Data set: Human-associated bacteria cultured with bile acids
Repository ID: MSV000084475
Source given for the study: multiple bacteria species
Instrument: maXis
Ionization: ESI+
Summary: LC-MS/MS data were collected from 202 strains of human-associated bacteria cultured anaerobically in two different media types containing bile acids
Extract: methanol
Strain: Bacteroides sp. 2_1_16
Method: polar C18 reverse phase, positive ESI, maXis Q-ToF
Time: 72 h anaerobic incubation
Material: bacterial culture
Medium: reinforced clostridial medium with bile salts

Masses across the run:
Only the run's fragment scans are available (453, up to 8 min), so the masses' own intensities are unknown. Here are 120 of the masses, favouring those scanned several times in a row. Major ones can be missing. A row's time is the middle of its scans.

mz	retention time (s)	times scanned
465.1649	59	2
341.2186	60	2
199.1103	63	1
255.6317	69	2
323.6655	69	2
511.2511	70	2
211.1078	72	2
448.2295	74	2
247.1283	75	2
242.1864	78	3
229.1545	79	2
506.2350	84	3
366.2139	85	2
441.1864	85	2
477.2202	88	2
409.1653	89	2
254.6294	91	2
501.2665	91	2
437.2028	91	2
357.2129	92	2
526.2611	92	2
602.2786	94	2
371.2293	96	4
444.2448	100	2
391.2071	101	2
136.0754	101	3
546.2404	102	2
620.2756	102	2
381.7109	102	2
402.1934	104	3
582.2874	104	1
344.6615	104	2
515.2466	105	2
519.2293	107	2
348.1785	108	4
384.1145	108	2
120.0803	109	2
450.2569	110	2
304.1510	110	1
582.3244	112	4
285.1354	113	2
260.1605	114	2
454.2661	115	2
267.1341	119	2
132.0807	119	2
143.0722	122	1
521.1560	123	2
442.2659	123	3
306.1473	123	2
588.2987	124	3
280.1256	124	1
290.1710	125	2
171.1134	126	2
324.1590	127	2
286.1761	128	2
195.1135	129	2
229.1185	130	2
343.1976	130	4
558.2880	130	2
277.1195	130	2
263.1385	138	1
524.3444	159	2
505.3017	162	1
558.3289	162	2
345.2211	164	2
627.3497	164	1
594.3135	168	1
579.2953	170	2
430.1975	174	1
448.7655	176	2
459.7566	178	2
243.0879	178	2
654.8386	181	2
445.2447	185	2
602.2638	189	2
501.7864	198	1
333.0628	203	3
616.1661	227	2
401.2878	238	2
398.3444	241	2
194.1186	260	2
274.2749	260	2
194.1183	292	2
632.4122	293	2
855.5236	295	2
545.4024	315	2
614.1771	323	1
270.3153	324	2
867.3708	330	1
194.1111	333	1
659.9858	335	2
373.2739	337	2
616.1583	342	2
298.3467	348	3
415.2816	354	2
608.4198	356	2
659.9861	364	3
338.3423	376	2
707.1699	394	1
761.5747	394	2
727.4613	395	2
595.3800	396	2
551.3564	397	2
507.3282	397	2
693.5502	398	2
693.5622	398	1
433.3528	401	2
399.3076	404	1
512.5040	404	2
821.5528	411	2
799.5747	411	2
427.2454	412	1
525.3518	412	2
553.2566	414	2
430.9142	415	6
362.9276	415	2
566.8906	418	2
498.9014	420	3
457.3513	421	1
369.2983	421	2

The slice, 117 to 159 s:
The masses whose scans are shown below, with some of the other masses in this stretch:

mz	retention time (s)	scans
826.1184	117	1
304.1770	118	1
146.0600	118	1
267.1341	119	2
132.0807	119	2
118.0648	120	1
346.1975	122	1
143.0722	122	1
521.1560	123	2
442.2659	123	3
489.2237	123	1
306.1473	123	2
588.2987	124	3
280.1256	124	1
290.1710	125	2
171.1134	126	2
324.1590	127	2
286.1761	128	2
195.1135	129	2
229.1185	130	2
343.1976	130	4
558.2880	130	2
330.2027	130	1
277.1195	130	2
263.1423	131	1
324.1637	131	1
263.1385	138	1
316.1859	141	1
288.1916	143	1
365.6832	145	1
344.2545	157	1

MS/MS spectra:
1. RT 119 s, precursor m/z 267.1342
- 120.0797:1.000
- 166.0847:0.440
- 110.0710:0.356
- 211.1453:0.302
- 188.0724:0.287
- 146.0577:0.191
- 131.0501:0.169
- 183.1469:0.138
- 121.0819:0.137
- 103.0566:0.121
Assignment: Best ion formula, uncertain: C13H19N2O4+.

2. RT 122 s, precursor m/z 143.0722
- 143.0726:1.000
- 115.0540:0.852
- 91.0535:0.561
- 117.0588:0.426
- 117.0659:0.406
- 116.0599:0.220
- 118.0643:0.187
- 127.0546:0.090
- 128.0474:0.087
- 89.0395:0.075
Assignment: Small ions: 127.0546 C10H7+, 115.0540 C9H7+, 89.0395 C7H5+. No formula scored well. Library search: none.

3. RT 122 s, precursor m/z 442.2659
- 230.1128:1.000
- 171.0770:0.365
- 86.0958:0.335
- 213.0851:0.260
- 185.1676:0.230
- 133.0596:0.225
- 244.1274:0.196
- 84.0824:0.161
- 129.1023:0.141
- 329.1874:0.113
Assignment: Best ion formula, uncertain: C20H36N5O6+.
Peak formulas, by exact mass:
329.1874: C19H25N2O3+
230.1128: C9H16N3O4+
213.0851: C7H11N5O3+•
171.0770: C7H11N2O3+
129.1023: C6H13N2O+
86.0958: C5H12N+

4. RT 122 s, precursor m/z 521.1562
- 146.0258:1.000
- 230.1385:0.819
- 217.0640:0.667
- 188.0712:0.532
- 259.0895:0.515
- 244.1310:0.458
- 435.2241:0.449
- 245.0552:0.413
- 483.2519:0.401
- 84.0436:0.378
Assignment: Small ions: 84.0436 C4H6NO+. Possible markers: 84.0436 (glutamate or glutamine fragment). No formula scored well. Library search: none.

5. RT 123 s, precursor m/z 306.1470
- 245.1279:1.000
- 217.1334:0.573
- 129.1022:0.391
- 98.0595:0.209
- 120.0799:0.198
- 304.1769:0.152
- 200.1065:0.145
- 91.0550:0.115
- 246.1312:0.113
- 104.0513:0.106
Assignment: Best ion formula, uncertain: C12H24N3O4S+. This scan alone may not settle the call.

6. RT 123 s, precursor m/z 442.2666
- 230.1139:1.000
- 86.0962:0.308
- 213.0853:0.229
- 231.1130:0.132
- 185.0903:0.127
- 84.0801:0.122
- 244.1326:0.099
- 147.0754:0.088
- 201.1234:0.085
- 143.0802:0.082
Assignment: Best ion formula, uncertain: C20H36N5O6+.
Peak formulas, by exact mass:
231.1130: C13H15N2O2+
230.1139: C9H16N3O4+
213.0853: C7H11N5O3+•
201.1234: C9H17N2O3+
185.0903: C6H11N5O2+•
86.0962: C5H12N+
84.0801: C5H10N+

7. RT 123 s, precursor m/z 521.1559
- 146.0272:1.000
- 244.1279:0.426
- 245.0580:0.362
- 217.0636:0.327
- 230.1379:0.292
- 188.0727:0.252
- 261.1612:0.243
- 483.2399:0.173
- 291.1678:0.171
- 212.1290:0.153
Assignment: No formula scored well. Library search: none.

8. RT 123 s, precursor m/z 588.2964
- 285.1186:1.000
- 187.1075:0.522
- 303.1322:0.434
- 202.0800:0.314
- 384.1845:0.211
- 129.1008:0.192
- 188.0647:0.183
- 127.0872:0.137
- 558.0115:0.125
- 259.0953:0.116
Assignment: Best ion formula, uncertain: C24H42N7O10+. This scan alone may not settle the call.
Peak formulas, by exact mass:
187.1075: C8H15N2O3+
127.0872: C6H11N2O+

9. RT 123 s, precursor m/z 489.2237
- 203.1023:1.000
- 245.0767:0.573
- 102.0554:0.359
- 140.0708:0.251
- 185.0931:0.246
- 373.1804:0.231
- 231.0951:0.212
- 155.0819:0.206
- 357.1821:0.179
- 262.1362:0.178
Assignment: Neutral losses: C5H8O4 to 357.1821. Small ions: 140.0708 C7H10NO2+, 102.0554 C4H8NO2+. No formula scored well. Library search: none.

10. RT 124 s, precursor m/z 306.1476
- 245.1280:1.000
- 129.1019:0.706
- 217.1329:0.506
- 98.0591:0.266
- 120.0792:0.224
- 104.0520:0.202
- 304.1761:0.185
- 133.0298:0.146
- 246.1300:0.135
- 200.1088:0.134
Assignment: Best ion formula, uncertain: C12H24N3O4S+. This scan alone may not settle the call.

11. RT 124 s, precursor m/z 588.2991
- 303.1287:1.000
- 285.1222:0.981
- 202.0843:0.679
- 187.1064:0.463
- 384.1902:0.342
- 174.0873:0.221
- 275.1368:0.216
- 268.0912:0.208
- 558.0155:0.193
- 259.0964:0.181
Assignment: Ion C24H42N7O10+, likely [M+H]+ of C24H41N7O10; structure open. This scan alone may not settle the call.
Peak formulas, by exact mass:
384.1902: C21H26N3O4+
202.0843: C8H8N7+
174.0873: C6H12N3O3+

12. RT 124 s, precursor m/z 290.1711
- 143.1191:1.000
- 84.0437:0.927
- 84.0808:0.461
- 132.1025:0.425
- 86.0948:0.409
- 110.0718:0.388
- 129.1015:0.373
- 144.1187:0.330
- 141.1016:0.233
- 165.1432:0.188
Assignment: Composition C12H24N3O5+; not identified further. This scan alone may not settle the call.

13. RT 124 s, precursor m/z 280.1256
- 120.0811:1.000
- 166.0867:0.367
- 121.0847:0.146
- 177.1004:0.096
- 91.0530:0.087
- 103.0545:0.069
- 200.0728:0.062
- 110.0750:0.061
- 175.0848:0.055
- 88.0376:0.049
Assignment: Small ions: 120.0811 C8H10N+. Possible markers: 120.0811 (phenylalanine immonium). No formula scored well. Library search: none.

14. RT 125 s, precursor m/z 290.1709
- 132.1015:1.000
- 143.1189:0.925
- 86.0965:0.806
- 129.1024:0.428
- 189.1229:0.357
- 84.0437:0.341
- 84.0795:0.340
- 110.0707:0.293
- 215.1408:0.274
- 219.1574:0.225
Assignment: Best ion formula, uncertain: C12H24N3O5+.
Possible structures for C12H23N3O5 [M+H]+ (probability):
Ala-Ser-Ile, CCC(C)C(NC(=O)C(CO)NC(=O)C(C)N)C(=O)O (7%)
Thr-Gly-Ile, CCC(C)C(NC(=O)CNC(=O)C(N)C(C)O)C(=O)O (6%)
Gly-Thr-Leu, CC(C)CC(NC(=O)C(NC(=O)CN)C(C)O)C(=O)O (5%)
Gly-Thr-Ile, CCC(C)C(NC(=O)C(NC(=O)CN)C(C)O)C(=O)O (4%)
Thr-Gly-Leu, CC(C)CC(NC(=O)CNC(=O)C(N)C(C)O)C(=O)O (4%)
other (74%)
Peak formulas, by exact mass:
189.1229: C8H17N2O3+
132.1015: C6H14NO2+
129.1024: C6H13N2O+
110.0707: C5H8N3+
86.0965: C5H12N+
84.0437: C4H6NO+

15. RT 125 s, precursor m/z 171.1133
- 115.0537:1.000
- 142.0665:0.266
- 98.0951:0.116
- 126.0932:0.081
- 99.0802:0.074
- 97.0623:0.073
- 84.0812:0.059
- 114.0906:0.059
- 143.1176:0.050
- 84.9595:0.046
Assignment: Composition C8H15N2O2+; not identified further. This scan alone may not settle the call. Much of the strong signal is not assigned to this ion.

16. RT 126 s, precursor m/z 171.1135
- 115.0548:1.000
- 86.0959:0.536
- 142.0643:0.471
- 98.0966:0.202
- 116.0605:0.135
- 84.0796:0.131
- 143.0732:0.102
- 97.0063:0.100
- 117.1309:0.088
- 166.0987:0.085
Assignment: Best ion formula, uncertain: C8H15N2O2+. Much of the strong signal is not assigned to this ion.

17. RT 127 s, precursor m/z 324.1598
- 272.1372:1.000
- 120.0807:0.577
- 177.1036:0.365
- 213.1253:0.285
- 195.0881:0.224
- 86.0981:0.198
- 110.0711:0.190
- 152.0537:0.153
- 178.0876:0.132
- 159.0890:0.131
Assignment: Best ion formula, uncertain: C20H22NO3+. This scan alone may not settle the call. Much of the strong signal is not assigned to this ion.

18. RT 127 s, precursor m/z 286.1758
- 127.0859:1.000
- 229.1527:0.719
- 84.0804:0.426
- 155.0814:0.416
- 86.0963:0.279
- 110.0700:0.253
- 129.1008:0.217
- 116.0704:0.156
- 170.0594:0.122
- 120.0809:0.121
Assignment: Ion C13H24N3O4+, likely [M+H]+ of C13H23N3O4; structure open. This scan alone may not settle the call.
Possible structures for C13H23N3O4 [M+H]+ (probability):
Gly-Pro-Ile, CCC(C)C(NC(=O)C1CCCN1C(=O)CN)C(=O)O (11%)
Gly-Pro-Leu, CC(C)CC(NC(=O)C1CCCN1C(=O)CN)C(=O)O (7%)
other (82%)
Peak formulas, by exact mass:
155.0814: C7H11N2O2+
127.0859: C6H11N2O+
120.0809: C8H10N+
116.0704: C5H10NO2+
86.0963: C5H12N+
84.0804: C5H10N+

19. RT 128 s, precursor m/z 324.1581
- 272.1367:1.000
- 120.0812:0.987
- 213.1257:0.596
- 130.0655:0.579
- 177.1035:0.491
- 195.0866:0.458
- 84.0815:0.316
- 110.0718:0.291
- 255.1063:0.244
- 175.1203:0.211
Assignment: Best ion formula, uncertain: C18H23NNaO3+. This scan alone may not settle the call.
Peak formulas, by exact mass:
272.1367: C15H21NaO3+•
213.1257: C13H18NaO+
130.0655: C9H8N+
120.0812: C8H10N+
84.0815: C5H10N+

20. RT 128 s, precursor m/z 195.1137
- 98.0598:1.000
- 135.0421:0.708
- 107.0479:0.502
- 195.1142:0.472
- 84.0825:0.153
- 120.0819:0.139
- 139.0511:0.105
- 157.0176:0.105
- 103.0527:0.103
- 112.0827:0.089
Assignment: Composition C10H15N2O2+; not identified further. This scan alone may not settle the call.

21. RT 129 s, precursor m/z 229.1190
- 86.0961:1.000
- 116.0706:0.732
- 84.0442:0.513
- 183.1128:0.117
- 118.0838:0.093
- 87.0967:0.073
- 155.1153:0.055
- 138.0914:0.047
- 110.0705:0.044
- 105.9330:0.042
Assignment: Ion C10H17N2O4+, likely [M+H]+ of C10H16N2O4; structure open. Class: Carboxylic acids and derivatives.
Peak formulas, by exact mass:
183.1128: C9H15N2O2+
138.0914: C8H12NO+
116.0706: C5H10NO2+
86.0961: C5H12N+
84.0442: C4H6NO+

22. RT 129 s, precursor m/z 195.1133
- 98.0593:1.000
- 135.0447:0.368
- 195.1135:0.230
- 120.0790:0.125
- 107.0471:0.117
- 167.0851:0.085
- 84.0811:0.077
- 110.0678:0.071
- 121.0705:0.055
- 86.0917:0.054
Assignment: Composition C10H15N2O2+; not identified further. This scan alone may not settle the call.
Peak formulas, by exact mass:
195.1135: C10H15N2O2+ precursor
135.0447: C8H7O2+
98.0593: C5H8NO+
84.0811: C5H10N+

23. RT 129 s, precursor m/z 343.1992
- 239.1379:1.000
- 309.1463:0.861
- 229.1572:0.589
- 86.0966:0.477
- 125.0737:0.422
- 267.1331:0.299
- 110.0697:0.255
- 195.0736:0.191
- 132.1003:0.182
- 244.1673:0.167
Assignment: Ion C15H27N4O5+, likely [M+H]+ of C15H26N4O5; structure open.
Peak formulas, by exact mass:
267.1331: C13H19N2O4+
239.1379: C12H19N2O3+
229.1572: C14H19N3+•
86.0966: C5H12N+

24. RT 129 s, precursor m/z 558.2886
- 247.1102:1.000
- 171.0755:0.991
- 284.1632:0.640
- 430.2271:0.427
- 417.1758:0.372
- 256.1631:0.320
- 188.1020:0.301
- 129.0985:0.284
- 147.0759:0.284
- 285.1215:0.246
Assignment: Ion C23H40N7O9+, likely [M+H]+ of C23H39N7O9; structure open. This scan alone may not settle the call.
Peak formulas, by exact mass:
417.1758: C20H25N4O6+
256.1631: C10H20N6O2+•
188.1020: C7H14N3O3+
171.0755: C7H11N2O3+
147.0759: C5H11N2O3+

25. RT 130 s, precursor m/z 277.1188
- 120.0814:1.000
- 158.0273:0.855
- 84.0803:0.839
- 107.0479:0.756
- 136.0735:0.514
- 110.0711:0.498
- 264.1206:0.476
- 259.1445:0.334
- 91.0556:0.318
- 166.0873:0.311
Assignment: Best ion formula, uncertain: C14H17N2O4+.

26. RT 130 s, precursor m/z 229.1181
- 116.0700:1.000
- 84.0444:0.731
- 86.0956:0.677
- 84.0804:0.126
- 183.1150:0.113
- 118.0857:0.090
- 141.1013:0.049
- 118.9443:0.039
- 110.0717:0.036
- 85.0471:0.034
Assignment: [M+H]+ of C10H16N2O4; a weak lead is Pyroglutamylvaline, CC(C)C(NC(=O)C1CCC(=O)N1)C(=O)O or something close to it. Class: Carboxylic acids and derivatives.
Peak formulas, by exact mass:
141.1013: C7H13N2O+
118.0857: C5H12NO2+
116.0700: C5H10NO2+
86.0956: C5H12N+
84.0804: C5H10N+
84.0444: C4H6NO+

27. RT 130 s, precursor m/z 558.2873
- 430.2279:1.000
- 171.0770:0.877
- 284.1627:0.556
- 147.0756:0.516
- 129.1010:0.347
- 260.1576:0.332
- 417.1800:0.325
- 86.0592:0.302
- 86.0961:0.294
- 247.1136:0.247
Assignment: Ion C23H40N7O9+, likely [M+H]+ of C23H39N7O9; structure open. Class: Carboxylic acids and derivatives. This scan alone may not settle the call.
Peak formulas, by exact mass:
284.1627: C14H18N7+
247.1136: C7H15N6O4+
171.0770: C7H11N2O3+
147.0756: C5H11N2O3+
86.0961: C5H12N+
86.0592: C4H8NO+

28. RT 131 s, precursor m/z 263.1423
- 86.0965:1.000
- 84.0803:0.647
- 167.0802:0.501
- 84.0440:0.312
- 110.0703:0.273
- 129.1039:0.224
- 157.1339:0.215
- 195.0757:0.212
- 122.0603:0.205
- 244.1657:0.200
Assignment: Ion C11H23N2O3S+, likely [M+H]+ of C11H22N2O3S; structure open. Class: Carboxylic acids and derivatives. This scan alone may not settle the call.
Peak formulas, by exact mass:
157.1339: C8H17N2O+
122.0603: C7H8NO+
86.0965: C5H12N+
84.0803: C5H10N+
84.0440: C4H6NO+

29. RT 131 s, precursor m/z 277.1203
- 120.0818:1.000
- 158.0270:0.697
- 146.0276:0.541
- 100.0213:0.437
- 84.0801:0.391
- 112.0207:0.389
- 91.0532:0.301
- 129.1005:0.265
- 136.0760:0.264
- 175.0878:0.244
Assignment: Best ion formula, uncertain: C14H17N2O4+. This scan alone may not settle the call.

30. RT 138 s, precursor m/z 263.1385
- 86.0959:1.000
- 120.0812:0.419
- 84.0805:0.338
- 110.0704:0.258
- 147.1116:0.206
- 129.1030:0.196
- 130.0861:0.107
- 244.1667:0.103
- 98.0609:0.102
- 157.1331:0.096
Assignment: Best ion formula, uncertain: C14H19N2O3+. This scan alone may not settle the call.
Peak formulas, by exact mass:
130.0861: C6H12NO2+
129.1030: C6H13N2O+
120.0812: C8H10N+
98.0609: C5H8NO+
86.0959: C5H12N+
84.0805: C5H10N+

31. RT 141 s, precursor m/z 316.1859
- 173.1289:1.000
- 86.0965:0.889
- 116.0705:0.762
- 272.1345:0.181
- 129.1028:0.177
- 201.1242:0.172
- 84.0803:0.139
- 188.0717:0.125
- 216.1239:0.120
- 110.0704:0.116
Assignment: [M+H]+ of C14H25N3O5; a weak lead is Leu-Ser-Pro, CC(C)CC(N)C(=O)NC(CO)C(=O)N1CCCC1C(=O)O or something close to it.
Possible structures for C14H25N3O5 [M+H]+ (probability):
Leu-Ser-Pro, CC(C)CC(N)C(=O)NC(CO)C(=O)N1CCCC1C(=O)O (7%)
Ser-Ile-Pro, CCC(C)C(NC(=O)C(N)CO)C(=O)N1CCCC1C(=O)O (7%)
Ser-Leu-Pro, CC(C)CC(NC(=O)C(N)CO)C(=O)N1CCCC1C(=O)O (7%)
other (79%)
Peak formulas, by exact mass:
216.1239: C10H18NO4+
201.1242: C9H17N2O3+
173.1289: C8H17N2O2+
129.1028: C6H13N2O+
116.0705: C5H10NO2+
110.0704: C5H8N3+
86.0965: C5H12N+
84.0803: C5H10N+

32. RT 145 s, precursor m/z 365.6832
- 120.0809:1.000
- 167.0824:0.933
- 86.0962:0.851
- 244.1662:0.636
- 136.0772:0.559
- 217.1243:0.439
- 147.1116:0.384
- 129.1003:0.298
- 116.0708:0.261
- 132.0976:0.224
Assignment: Small ions: 120.0809 C8H10N+, 116.0708 C5H10NO2+, 86.0962 C5H12N+. Possible markers: 120.0809 (phenylalanine immonium), 86.0962 (leucine or isoleucine immonium). No formula scored well. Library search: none.

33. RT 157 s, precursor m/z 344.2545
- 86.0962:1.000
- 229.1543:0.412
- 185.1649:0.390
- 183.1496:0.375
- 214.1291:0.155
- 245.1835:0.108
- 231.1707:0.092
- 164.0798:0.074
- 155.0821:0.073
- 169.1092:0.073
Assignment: [M+H]+ of C17H33N3O4; a weak lead is Leu-Val-Ile, CCC(C)C(NC(=O)C(NC(=O)C(N)CC(C)C)C(C)C)C(=O)O or something close to it.
Peak formulas, by exact mass:
231.1707: C11H23N2O3+
229.1543: C11H21N2O3+
185.1649: C10H21N2O+
183.1496: C10H19N2O+
155.0821: C7H11N2O2+
86.0962: C5H12N+

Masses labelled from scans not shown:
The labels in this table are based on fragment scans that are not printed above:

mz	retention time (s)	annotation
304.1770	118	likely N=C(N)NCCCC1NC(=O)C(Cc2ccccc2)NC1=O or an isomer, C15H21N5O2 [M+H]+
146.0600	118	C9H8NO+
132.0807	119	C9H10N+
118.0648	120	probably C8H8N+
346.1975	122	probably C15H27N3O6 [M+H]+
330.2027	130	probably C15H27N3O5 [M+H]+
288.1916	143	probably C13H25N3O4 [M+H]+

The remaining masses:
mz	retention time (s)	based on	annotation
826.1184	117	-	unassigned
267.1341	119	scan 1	tentatively C13H19N2O4+
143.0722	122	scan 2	unassigned
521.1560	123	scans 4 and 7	unassigned
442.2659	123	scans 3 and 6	tentatively C20H36N5O6+
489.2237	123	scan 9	unassigned
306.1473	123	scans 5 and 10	tentatively C12H24N3O4S+
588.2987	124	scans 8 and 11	probably C24H41N7O10 [M+H]+
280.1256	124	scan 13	unassigned
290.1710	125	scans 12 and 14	probably C12H24N3O5+
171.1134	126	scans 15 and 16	probably C8H15N2O2+ (the spectrum may be mixed)
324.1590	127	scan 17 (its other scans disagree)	tentatively C20H22NO3+ (the spectrum may be mixed)
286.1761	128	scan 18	probably C13H23N3O4 [M+H]+
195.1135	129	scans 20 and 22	probably C10H15N2O2+
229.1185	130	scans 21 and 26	tentatively Pyroglutamylvaline or an isomer, C10H16N2O4 [M+H]+
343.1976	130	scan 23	probably C15H26N4O5 [M+H]+
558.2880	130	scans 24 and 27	probably C23H39N7O9 [M+H]+
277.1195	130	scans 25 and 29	tentatively C14H17N2O4+
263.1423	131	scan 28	probably C11H22N2O3S [M+H]+
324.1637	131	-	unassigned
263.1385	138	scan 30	tentatively C14H19N2O3+
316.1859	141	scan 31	tentatively Leu-Ser-Pro or an isomer, C14H25N3O5 [M+H]+
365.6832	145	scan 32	unassigned
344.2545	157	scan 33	tentatively Leu-Val-Ile or an isomer, C17H33N3O4 [M+H]+